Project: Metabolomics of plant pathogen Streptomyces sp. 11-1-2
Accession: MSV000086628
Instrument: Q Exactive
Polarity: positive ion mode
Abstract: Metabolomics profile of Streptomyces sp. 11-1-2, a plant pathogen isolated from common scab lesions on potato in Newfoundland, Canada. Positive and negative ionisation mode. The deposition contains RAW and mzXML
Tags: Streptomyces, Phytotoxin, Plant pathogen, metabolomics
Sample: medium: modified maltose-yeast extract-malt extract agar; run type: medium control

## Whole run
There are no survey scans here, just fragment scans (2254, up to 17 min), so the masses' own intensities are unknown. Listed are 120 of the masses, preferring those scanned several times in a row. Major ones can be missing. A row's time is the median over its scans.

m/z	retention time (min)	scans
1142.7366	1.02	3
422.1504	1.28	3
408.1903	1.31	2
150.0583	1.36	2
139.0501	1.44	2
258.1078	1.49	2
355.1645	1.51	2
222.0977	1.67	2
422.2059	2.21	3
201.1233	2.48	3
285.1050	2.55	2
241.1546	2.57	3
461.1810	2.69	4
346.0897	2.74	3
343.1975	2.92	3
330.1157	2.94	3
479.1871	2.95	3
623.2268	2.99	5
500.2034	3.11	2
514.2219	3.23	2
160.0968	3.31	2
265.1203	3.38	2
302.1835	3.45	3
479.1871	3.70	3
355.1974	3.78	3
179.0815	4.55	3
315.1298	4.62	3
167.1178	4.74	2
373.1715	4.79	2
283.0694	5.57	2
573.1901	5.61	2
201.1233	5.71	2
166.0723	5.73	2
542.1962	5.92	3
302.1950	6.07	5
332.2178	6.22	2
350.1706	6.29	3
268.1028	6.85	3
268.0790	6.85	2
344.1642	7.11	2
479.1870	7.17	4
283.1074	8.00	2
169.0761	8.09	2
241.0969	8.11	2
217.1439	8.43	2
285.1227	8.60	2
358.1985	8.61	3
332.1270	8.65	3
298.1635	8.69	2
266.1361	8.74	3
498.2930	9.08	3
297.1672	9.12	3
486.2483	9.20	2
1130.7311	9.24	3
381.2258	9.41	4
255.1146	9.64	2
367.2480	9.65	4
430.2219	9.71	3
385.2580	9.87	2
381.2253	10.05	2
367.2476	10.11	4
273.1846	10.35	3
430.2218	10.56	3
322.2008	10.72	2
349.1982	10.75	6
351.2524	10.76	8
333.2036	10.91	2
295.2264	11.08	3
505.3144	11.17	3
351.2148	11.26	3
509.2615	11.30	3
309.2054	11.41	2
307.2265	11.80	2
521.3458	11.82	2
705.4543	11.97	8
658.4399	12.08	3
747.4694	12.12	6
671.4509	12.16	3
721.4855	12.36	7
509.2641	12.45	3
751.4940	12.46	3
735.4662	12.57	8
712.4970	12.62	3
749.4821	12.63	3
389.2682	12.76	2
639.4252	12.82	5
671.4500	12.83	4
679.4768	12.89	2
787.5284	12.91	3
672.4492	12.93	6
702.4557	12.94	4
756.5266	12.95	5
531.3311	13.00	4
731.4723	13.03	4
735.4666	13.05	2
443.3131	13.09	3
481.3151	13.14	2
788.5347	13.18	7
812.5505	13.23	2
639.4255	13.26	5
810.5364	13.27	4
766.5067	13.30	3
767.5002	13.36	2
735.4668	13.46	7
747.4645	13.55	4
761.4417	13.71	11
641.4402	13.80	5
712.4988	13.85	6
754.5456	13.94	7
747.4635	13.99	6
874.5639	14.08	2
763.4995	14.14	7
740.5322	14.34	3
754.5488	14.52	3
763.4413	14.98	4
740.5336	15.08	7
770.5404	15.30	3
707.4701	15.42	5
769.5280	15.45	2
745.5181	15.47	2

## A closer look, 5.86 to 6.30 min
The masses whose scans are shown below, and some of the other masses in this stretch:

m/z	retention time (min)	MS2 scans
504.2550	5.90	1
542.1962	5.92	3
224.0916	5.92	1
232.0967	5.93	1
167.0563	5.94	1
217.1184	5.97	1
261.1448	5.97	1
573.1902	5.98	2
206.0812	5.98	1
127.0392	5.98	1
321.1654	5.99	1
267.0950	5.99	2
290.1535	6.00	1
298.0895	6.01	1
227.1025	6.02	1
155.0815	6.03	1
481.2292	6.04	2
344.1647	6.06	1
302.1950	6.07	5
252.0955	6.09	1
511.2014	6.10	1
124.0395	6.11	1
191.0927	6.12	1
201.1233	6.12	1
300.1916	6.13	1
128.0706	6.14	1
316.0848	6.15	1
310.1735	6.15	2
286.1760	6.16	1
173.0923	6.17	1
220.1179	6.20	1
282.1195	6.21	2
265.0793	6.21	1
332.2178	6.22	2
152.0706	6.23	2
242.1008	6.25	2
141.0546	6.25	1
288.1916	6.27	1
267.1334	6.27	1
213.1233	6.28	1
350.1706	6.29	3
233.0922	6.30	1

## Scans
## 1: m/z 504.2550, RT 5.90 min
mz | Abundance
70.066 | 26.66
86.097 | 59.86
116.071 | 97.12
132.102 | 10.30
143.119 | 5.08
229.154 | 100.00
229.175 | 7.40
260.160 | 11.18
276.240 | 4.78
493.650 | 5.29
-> Best ion formula, uncertain: C22H38N3O10+. Confidence 0.66.
Assigned peaks:
  70.066 = C4H8N+
  86.097 = C5H12N+
  116.071 = C5H10NO2+
  132.102 = C6H14NO2+
  229.154 = C11H21N2O3+
  260.160 = C11H22N3O4+

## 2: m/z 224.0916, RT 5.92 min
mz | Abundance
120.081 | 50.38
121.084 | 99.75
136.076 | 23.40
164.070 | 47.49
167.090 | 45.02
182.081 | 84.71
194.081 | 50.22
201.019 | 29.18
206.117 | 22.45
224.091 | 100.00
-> Ion C11H14NO4+, likely [M+H]+ of C11H13NO4; structure open. Confidence 0.80.
Assigned peaks:
  120.081 = C8H10N+
  136.076 = C8H10NO+
  164.070 = C9H10NO2+
  182.081 = C9H12NO3+
  194.081 = C10H12NO3+
  224.091 = precursor

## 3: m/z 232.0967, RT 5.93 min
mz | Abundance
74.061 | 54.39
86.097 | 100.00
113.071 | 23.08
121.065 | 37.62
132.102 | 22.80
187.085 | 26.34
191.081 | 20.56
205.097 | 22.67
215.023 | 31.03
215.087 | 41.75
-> Best ion formula, uncertain: C13H14NO3+. Much of the strong signal is not assigned to this ion.

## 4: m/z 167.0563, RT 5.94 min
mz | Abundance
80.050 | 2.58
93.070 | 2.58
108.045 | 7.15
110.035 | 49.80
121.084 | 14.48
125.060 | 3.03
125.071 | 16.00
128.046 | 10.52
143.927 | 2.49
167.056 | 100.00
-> [M+H]+ of C6H6N4O2; best candidate, uncertain: 1-Methylxanthine, Cn1c(=O)[nH]c2nc[nH]c2c1=O. Confidence 0.70.
Assigned peaks:
  80.050 = C5H6N+
  110.035 = C4H4N3O+
  128.046 = C4H6N3O2+
  167.056 = precursor
Chance of each structure for C6H6N4O2 [M+H]+:
  1-Methylxanthine, Cn1c(=O)[nH]c2nc[nH]c2c1=O: 0.70
  none of these: 0.30

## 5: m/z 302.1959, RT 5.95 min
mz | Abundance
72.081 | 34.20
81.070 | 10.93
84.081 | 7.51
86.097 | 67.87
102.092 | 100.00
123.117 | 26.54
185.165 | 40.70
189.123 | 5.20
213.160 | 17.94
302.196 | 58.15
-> Ion C15H28NO5+, likely [M+H]+ of C15H27NO5; structure open. Confidence 0.70.
Assigned peaks:
  72.081 = C4H10N+
  81.070 = C6H9+
  84.081 = C5H10N+
  86.097 = C5H12N+
  102.092 = C5H12NO+
  123.117 = C9H15+
  302.196 = precursor
Chance of each structure for C15H27NO5 [M+H]+:
  CC1(C)CC(OC(=O)CCC(=O)O)CC(C)(C)N1CCO: 0.18
  CCON1C(C)(C)CC(OC(=O)CCC(=O)O)CC1(C)C: 0.05
  none of these: 0.77

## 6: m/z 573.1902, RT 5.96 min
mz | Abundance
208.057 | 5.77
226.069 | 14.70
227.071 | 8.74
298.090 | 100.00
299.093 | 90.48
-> Formula candidates: C22H34N2NaO14+ 0.14.

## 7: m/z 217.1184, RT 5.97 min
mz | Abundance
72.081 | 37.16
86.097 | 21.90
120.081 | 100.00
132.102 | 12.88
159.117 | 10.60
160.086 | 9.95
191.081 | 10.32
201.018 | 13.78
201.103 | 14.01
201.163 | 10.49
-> Best ion formula, uncertain: C9H17N2O4+. Confidence 0.63. Likely class: Carboxylic acids and derivatives.
Assigned peaks:
  72.081 = C4H10N+
  86.097 = C5H12N+
  120.081 = C8H10N+
  132.102 = C6H14NO2+

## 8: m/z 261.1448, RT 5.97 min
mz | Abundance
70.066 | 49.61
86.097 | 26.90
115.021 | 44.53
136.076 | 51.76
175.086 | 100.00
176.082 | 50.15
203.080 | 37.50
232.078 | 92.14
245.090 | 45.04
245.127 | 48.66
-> By mass alone: 86.097 C5H12N+.

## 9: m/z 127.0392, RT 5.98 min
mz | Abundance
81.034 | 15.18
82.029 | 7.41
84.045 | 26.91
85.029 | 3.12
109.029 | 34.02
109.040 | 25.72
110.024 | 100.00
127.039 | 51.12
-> Ion formula C6H7O3+; adduct and structure open.

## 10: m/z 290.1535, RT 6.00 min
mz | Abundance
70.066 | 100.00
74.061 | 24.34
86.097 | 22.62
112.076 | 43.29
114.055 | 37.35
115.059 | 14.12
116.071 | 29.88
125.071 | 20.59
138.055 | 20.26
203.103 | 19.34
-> By mass alone: 125.071 C6H9N2O+, 116.071 C5H10NO2+, 114.055 C5H8NO2+, 112.076 C6H10NO+, 86.097 C5H12N+.

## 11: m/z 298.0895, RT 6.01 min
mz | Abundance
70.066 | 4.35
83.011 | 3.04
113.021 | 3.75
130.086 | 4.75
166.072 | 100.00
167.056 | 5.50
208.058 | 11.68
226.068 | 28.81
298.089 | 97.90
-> Ion formula C11H17NNaO7+; adduct and structure open. Another ion of the same compound would help confirm this.

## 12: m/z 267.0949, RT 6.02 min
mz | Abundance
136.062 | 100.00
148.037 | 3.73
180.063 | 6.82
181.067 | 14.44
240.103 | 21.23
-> Ion C10H16N2NaO5+, likely [M+Na]+ of C10H16N2O5; structure open. Another ion of the same compound would help confirm this. Confidence 0.88.
Assigned peaks:
  180.063 = C7H11NNaO3+

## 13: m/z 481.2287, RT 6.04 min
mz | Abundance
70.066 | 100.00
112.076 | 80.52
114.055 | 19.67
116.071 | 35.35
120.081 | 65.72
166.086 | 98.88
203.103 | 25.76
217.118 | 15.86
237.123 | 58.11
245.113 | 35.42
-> Best ion formula, uncertain: C22H33N4O8+. Confidence 0.51.
Assigned peaks:
  70.066 = C4H8N+
  112.076 = C6H10NO+
  114.055 = C5H8NO2+
  116.071 = C5H10NO2+
  120.081 = C8H10N+
  166.086 = C9H12NO2+
  203.103 = C8H15N2O4+
  217.118 = C9H17N2O4+
  237.123 = C12H17N2O3+
  245.113 = C10H17N2O5+

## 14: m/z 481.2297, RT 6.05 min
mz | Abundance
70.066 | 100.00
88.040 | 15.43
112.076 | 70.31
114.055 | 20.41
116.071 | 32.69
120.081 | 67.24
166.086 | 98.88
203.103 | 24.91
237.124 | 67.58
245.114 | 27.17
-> Best ion formula, uncertain: C22H33N4O8+. Confidence 0.51.
Assigned peaks:
  70.066 = C4H8N+
  88.040 = C3H6NO2+
  112.076 = C6H10NO+
  114.055 = C5H8NO2+
  116.071 = C5H10NO2+
  120.081 = C8H10N+
  166.086 = C9H12NO2+
  203.103 = C8H15N2O4+
  237.124 = C12H17N2O3+
  245.114 = C10H17N2O5+

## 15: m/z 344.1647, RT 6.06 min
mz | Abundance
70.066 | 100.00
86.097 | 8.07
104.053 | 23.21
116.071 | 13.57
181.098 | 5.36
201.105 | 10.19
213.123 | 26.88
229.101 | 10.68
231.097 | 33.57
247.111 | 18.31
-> Tentatively Met-Pro-Pro, CSCCC(N)C(=O)N1CCCC1C(=O)N1CCCC1C(=O)O or a related isomer (C15H25N3O4S, [M+H]+). Confidence 0.52.
Assigned peaks:
  70.066 = C4H8N+
  86.097 = C5H12N+
  104.053 = C4H10NS+
  116.071 = C5H10NO2+
  181.098 = C9H13N2O2+
  201.105 = C9H17N2OS+
  213.123 = C10H17N2O3+
  229.101 = C10H17N2O2S+
  247.111 = C10H19N2O3S+
Chance of each structure for C15H25N3O4S [M+H]+:
  Met-Pro-Pro, CSCCC(N)C(=O)N1CCCC1C(=O)N1CCCC1C(=O)O: 0.43
  none of these: 0.57

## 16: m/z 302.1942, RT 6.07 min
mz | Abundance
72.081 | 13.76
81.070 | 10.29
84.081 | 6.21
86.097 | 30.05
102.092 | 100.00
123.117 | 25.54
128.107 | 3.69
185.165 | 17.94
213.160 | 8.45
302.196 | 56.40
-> Ion C15H28NO5+, likely [M+H]+ of C15H27NO5; structure open. Confidence 0.71.
Assigned peaks:
  72.081 = C4H10N+
  81.070 = C6H9+
  84.081 = C5H10N+
  86.097 = C5H12N+
  102.092 = C5H12NO+
  123.117 = C9H15+
  302.196 = precursor
Chance of each structure for C15H27NO5 [M+H]+:
  CC1(C)CC(OC(=O)CCC(=O)O)CC(C)(C)N1CCO: 0.18
  CCON1C(C)(C)CC(OC(=O)CCC(=O)O)CC1(C)C: 0.05
  none of these: 0.77

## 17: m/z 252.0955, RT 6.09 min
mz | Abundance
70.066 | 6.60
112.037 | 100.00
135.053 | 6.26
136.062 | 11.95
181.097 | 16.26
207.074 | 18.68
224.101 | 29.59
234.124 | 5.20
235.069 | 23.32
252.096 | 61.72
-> Best ion formula, uncertain: C9H15N3NaO4+. Another ion of the same compound would help confirm this. Confidence 0.87.
Assigned peaks:
  70.066 = C4H8N+
  112.037 = C3H7NNaO2+
  135.053 = C5H8N2NaO+
  181.097 = C9H13N2O2+
  207.074 = C8H12N2NaO3+
  224.101 = C8H15N3NaO3+
  235.069 = C9H12N2NaO4+
  252.096 = precursor

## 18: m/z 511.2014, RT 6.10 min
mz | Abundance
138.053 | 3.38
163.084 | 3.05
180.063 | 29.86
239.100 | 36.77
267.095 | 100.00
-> Best ion formula, uncertain: C20H32N4NaO10+. Confidence 0.56.
Assigned peaks:
  180.063 = C7H11NNaO3+
  239.100 = C9H16N2NaO4+
  267.095 = C10H16N2NaO5+

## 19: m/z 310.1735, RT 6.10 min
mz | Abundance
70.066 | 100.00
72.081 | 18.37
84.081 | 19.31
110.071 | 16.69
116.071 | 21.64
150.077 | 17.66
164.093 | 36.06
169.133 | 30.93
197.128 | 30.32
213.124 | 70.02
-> By mass alone: 169.133 C9H17N2O+, 164.093 C7H10N5+, 150.077 C6H8N5+, 116.071 C5H10NO2+, 110.071 C5H8N3+, 84.081 C5H10N+.

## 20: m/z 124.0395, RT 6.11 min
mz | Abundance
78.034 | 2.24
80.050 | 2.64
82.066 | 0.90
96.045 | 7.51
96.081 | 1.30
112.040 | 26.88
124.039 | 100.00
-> Ion C6H6NO2+, likely [M+H]+ of C6H5NO2; structure open. Confidence 0.77.
Assigned peaks:
  78.034 = C5H4N+
  80.050 = C5H6N+
  96.045 = C5H6NO+
  124.039 = precursor

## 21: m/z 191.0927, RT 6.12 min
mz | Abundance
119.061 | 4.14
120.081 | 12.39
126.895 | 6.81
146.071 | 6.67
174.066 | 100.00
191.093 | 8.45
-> Ion C9H11N4O+, likely [M+H]+ of C9H10N4O; structure open. Confidence 0.92.
Assigned peaks:
  119.061 = C7H7N2+
  120.081 = C8H10N+
  146.071 = C8H8N3+
  174.066 = C9H8N3O+
  191.093 = precursor

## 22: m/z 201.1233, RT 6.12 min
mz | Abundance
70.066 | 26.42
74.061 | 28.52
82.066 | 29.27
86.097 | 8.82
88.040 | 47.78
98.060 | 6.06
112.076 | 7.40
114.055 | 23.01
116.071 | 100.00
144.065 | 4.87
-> Ion formula C9H17N2O3+; adduct and structure open. Confidence 0.99.
Assigned peaks:
  70.066 = C4H8N+
  74.061 = C3H8NO+
  82.066 = C5H8N+
  86.097 = C5H12N+
  88.040 = C3H6NO2+
  98.060 = C5H8NO+
  112.076 = C6H10NO+
  114.055 = C5H8NO2+
  116.071 = C5H10NO2+
  144.065 = C6H10NO3+

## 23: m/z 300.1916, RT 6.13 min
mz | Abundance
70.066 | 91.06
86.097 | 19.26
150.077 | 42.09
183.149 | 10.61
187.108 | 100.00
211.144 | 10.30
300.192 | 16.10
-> Ion C14H26N3O4+, likely [M+H]+ of C14H25N3O4; structure open. Confidence 0.98.
Assigned peaks:
  70.066 = C4H8N+
  86.097 = C5H12N+
  183.149 = C10H19N2O+
  187.108 = C8H15N2O3+
  211.144 = C11H19N2O2+
  300.192 = precursor
Chance of each structure for C14H25N3O4 [M+H]+:
  Ile-Pro-Ala, CCC(C)C(N)C(=O)N1CCCC1C(=O)NC(C)C(=O)O: 0.16
  Leu-Pro-Ala, CC(C)CC(N)C(=O)N1CCCC1C(=O)NC(C)C(=O)O: 0.11
  none of these: 0.73

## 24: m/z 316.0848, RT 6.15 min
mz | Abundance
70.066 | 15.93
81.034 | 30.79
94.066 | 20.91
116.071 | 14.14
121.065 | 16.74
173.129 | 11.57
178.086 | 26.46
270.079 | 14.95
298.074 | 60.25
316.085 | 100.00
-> Ion C13H18NO6S+, likely [M+H]+ of C13H17NO6S; structure open. Confidence 0.79.
Assigned peaks:
  70.066 = C4H8N+
  81.034 = C5H5O+
  94.066 = C6H8N+
  116.071 = C5H10NO2+
  121.065 = C8H9O+
  178.086 = C10H12NO2+
  270.079 = C12H16NO4S+
  298.074 = C13H16NO5S+
  316.085 = precursor
Chance of each structure for C13H17NO6S [M+H]+:
  2-(1,1-dioxo-1,4-thiazinan-4-yl)-4,5-dimethoxybenzoic acid, COc1cc(C(=O)O)c(N2CCS(=O)(=O)CC2)cc1OC: 0.21
  2-(1,1-dioxothiazinan-2-yl)-4,5-dimethoxybenzoic acid, COc1cc(C(=O)O)c(N2CCCCS2(=O)=O)cc1OC: 0.08
  none of these: 0.71

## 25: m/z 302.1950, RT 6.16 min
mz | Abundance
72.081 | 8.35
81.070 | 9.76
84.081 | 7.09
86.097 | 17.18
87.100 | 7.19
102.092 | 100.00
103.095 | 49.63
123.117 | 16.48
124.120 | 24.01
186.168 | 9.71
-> [M+H]+ of C15H27NO5; best candidate, uncertain: CC1(C)CC(OC(=O)CCC(=O)O)CC(C)(C)N1CCO. Confidence 0.60.
Assigned peaks:
  72.081 = C4H10N+
  81.070 = C6H9+
  84.081 = C5H10N+
  86.097 = C5H12N+
  102.092 = C5H12NO+
  123.117 = C9H15+
Chance of each structure for C15H27NO5 [M+H]+:
  CC1(C)CC(OC(=O)CCC(=O)O)CC(C)(C)N1CCO: 0.60
  CC1(C)CC(O)CC(C)(C)N1CCOC(=O)CCC(=O)O: 0.05
  CCON1C(C)(C)CC(OC(=O)CCC(=O)O)CC1(C)C: 0.04
  CC(O)N1C(C)(C)CC(OC(=O)CCC(=O)O)CC1(C)C: 0.03
  none of these: 0.28

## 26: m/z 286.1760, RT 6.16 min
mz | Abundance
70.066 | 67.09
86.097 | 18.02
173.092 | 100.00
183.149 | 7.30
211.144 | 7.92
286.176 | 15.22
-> Tentatively Ile-Pro-Gly, CCC(C)C(N)C(=O)N1CCCC1C(=O)NCC(=O)O or a related isomer (C13H23N3O4, [M+H]+). Confidence 0.51. Likely class: Carboxylic acids and derivatives.
Assigned peaks:
  70.066 = C4H8N+
  86.097 = C5H12N+
  173.092 = C7H13N2O3+
  183.149 = C10H19N2O+
  211.144 = C11H19N2O2+
  286.176 = precursor

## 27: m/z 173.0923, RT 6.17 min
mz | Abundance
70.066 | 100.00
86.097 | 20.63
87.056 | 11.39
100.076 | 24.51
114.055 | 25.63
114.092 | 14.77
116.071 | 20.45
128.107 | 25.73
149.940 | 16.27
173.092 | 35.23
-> Ion C7H13N2O3+, likely [M+H]+ of C7H12N2O3; structure open. Confidence 0.78.
Assigned peaks:
  70.066 = C4H8N+
  86.097 = C5H12N+
  87.056 = C3H7N2O+
  100.076 = C5H10NO+
  114.055 = C5H8NO2+
  114.092 = C6H12NO+
  116.071 = C5H10NO2+
  173.092 = precursor

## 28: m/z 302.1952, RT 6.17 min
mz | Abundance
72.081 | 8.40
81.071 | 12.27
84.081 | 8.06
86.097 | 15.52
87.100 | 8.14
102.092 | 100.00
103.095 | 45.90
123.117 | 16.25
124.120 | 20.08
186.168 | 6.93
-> [M+H]+ of C15H27NO5; best candidate, uncertain: CC1(C)CC(OC(=O)CCC(=O)O)CC(C)(C)N1CCO. Confidence 0.60.
Assigned peaks:
  72.081 = C4H10N+
  81.071 = C6H9+
  84.081 = C5H10N+
  86.097 = C5H12N+
  102.092 = C5H12NO+
  123.117 = C9H15+
Chance of each structure for C15H27NO5 [M+H]+:
  CC1(C)CC(OC(=O)CCC(=O)O)CC(C)(C)N1CCO: 0.60
  CC1(C)CC(O)CC(C)(C)N1CCOC(=O)CCC(=O)O: 0.05
  CCON1C(C)(C)CC(OC(=O)CCC(=O)O)CC1(C)C: 0.04
  CC(O)N1C(C)(C)CC(OC(=O)CCC(=O)O)CC1(C)C: 0.03
  none of these: 0.28

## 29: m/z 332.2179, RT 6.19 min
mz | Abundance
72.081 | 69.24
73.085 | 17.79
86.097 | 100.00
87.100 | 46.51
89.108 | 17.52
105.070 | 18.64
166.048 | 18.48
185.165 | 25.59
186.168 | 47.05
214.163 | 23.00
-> Ion C15H30N3O5+, likely [M+H]+ of C15H29N3O5; structure open. Confidence 0.97.
Assigned peaks:
  72.081 = C4H10N+
  86.097 = C5H12N+
  89.108 = C4H13N2+
  105.070 = C8H9+
  185.165 = C10H21N2O+

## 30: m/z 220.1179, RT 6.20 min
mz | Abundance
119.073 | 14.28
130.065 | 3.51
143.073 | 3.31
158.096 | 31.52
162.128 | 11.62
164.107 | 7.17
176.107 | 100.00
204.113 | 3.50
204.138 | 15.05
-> Ion formula C9H18NO5+; adduct and structure open. This scan alone may not settle the call. Much of the strong signal is not assigned to this ion.

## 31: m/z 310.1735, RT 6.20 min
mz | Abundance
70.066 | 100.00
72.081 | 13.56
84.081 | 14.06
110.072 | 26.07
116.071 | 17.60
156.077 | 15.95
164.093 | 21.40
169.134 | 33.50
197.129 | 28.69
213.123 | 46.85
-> Ion C13H25N3NaO4+, likely [M+Na]+ of C13H25N3O4; structure open. Another ion of the same compound would help confirm this. Confidence 0.83.
Assigned peaks:
  70.066 = C4H8N+
  72.081 = C4H10N+
  84.081 = C5H10N+
  110.072 = C5H8N3+
  116.071 = C5H10NO2+
  156.077 = C6H10N3O2+
  169.134 = C9H17N2O+
  197.129 = C10H17N2O2+
  213.123 = C10H17N2O3+

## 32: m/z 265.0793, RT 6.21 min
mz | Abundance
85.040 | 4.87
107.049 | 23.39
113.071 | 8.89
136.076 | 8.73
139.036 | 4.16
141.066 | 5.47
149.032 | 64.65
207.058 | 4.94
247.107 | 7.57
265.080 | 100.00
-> Tentatively Thymidine, Cc1cn(C2CC(O)C(CO)O2)c(=O)[nH]c1=O or a related isomer (C10H14N2O5, [M+Na]+). Confidence 0.57.
Assigned peaks:
  85.040 = C3H5N2O+
  107.049 = C7H7O+
  113.071 = C5H9N2O+
  136.076 = C8H10NO+
  139.036 = C5H8NaO3+
  141.066 = C6H9N2O2+
  149.032 = C5H6N2NaO2+
  265.080 = precursor
Chance of each structure for C10H14N2O5 [M+Na]+:
  Thymidine, Cc1cn(C2CC(O)C(CO)O2)c(=O)[nH]c1=O: 0.35
  Cc1cn(C2OCC(O)C2CO)c(=O)nc1O: 0.04
  none of these: 0.61

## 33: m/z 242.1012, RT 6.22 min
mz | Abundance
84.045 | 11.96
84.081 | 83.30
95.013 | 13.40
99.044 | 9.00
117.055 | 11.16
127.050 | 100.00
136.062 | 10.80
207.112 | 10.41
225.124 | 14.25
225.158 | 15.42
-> By mass alone: 136.062 C5H6N5+, 117.055 C5H9O3+, 99.044 C5H7O2+, 95.013 C5H3O2+, 84.081 C5H10N+, 84.045 C4H6NO+.

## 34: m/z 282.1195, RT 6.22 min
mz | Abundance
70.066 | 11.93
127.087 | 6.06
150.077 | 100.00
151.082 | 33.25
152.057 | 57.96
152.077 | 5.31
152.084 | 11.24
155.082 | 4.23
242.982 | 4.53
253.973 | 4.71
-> Ion formula C11H16N5O4+; adduct and structure open. Confidence 1.00. Likely class: Purine nucleosides.
Assigned peaks:
  70.066 = C4H8N+
  127.087 = C6H11N2O+
  150.077 = C6H8N5+
  152.057 = C5H6N5O+
  155.082 = C7H11N2O2+

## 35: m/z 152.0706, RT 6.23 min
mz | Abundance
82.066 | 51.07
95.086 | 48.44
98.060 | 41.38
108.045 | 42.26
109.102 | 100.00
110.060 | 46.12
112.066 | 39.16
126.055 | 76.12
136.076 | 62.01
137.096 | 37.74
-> Ion formula C8H10NO2+; adduct and structure open. Confidence 0.99.
Assigned peaks:
  82.066 = C5H8N+
  98.060 = C5H8NO+
  108.045 = C6H6NO+
  110.060 = C6H8NO+
  126.055 = C6H8NO2+

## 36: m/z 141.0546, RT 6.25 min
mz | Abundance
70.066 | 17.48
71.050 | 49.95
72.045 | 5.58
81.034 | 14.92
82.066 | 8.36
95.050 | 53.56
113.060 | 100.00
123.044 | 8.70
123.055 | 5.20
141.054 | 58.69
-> Neutral losses: CO to 113.060, CH2O2 to 95.050, C2H4O2 to 81.034. By mass alone: 123.044 C7H7O2+, 113.060 C6H9O2+, 95.050 C6H7O+, 81.034 C5H5O+.

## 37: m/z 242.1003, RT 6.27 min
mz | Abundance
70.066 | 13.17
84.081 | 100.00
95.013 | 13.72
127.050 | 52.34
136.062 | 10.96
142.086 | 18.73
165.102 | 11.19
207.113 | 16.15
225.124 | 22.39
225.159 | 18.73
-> By mass alone: 165.102 C9H13N2O+, 142.086 C7H12NO2+, 136.062 C5H6N5+, 84.081 C5H10N+.

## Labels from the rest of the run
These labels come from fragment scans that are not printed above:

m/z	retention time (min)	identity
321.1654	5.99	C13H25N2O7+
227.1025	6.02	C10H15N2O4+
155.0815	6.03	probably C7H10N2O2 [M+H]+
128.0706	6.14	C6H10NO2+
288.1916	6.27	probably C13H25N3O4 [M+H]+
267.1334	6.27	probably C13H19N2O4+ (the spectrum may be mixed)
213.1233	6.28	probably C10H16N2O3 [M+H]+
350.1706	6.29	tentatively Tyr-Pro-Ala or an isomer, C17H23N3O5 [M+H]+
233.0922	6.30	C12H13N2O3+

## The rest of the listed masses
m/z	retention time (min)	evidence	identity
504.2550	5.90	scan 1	tentatively C22H38N3O10+
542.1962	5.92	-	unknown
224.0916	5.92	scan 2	probably C11H13NO4 [M+H]+
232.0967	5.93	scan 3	tentatively C13H14NO3+ (the spectrum may be mixed)
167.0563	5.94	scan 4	tentatively 1-Methylxanthine, C6H6N4O2 [M+H]+
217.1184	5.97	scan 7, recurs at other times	tentatively C9H17N2O4+ (perhaps background, or a peak's tail)
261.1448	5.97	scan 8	unknown
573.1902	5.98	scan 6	unknown
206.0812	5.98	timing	probably [M+H-H2O]+ of the molecule that gives 224.0916 (C11H13NO4)
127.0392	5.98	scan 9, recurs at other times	probably C6H7O3+ (perhaps background, or a peak's tail)
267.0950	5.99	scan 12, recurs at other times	probably C10H16N2O5 [M+Na]+ (perhaps background, or a peak's tail)
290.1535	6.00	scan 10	unknown
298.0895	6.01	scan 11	probably C11H17NNaO7+
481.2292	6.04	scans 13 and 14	tentatively C22H33N4O8+
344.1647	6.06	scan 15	tentatively Met-Pro-Pro or an isomer, C15H25N3O4S [M+H]+
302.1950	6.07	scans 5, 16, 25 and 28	tentatively CC1(C)CC(OC(=O)CCC(=O)O)CC(C)(C)N1CCO, C15H27NO5 [M+H]+, usually a lab contaminant
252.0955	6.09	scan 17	tentatively C9H15N3NaO4+
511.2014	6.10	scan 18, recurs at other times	tentatively C20H32N4NaO10+ (perhaps background, or a peak's tail)
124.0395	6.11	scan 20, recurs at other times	probably C6H5NO2 [M+H]+ (perhaps background, or a peak's tail)
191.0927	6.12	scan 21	probably C9H10N4O [M+H]+
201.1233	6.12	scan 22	C9H17N2O3+
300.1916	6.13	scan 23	probably C14H25N3O4 [M+H]+
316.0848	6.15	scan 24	probably C13H17NO6S [M+H]+
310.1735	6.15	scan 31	probably C13H25N3O4 [M+Na]+
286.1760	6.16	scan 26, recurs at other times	tentatively Ile-Pro-Gly or an isomer, C13H23N3O4 [M+H]+ (perhaps background, or a peak's tail)
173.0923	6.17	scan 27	probably C7H12N2O3 [M+H]+
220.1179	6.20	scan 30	probably C9H18NO5+ (the spectrum may be mixed)
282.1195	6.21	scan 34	C11H16N5O4+
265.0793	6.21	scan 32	tentatively Thymidine or an isomer, C10H14N2O5 [M+Na]+
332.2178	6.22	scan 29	probably C15H29N3O5 [M+H]+
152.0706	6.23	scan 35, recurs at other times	C8H10NO2+ (perhaps background, or a peak's tail)
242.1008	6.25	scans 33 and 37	unknown
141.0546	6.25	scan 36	unknown

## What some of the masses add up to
- At 5.92 min, 2 masses probably come from one molecule, C11H13NO4: 224.0916 [M+H]+ and 206.0812 [M+H-H2O]+.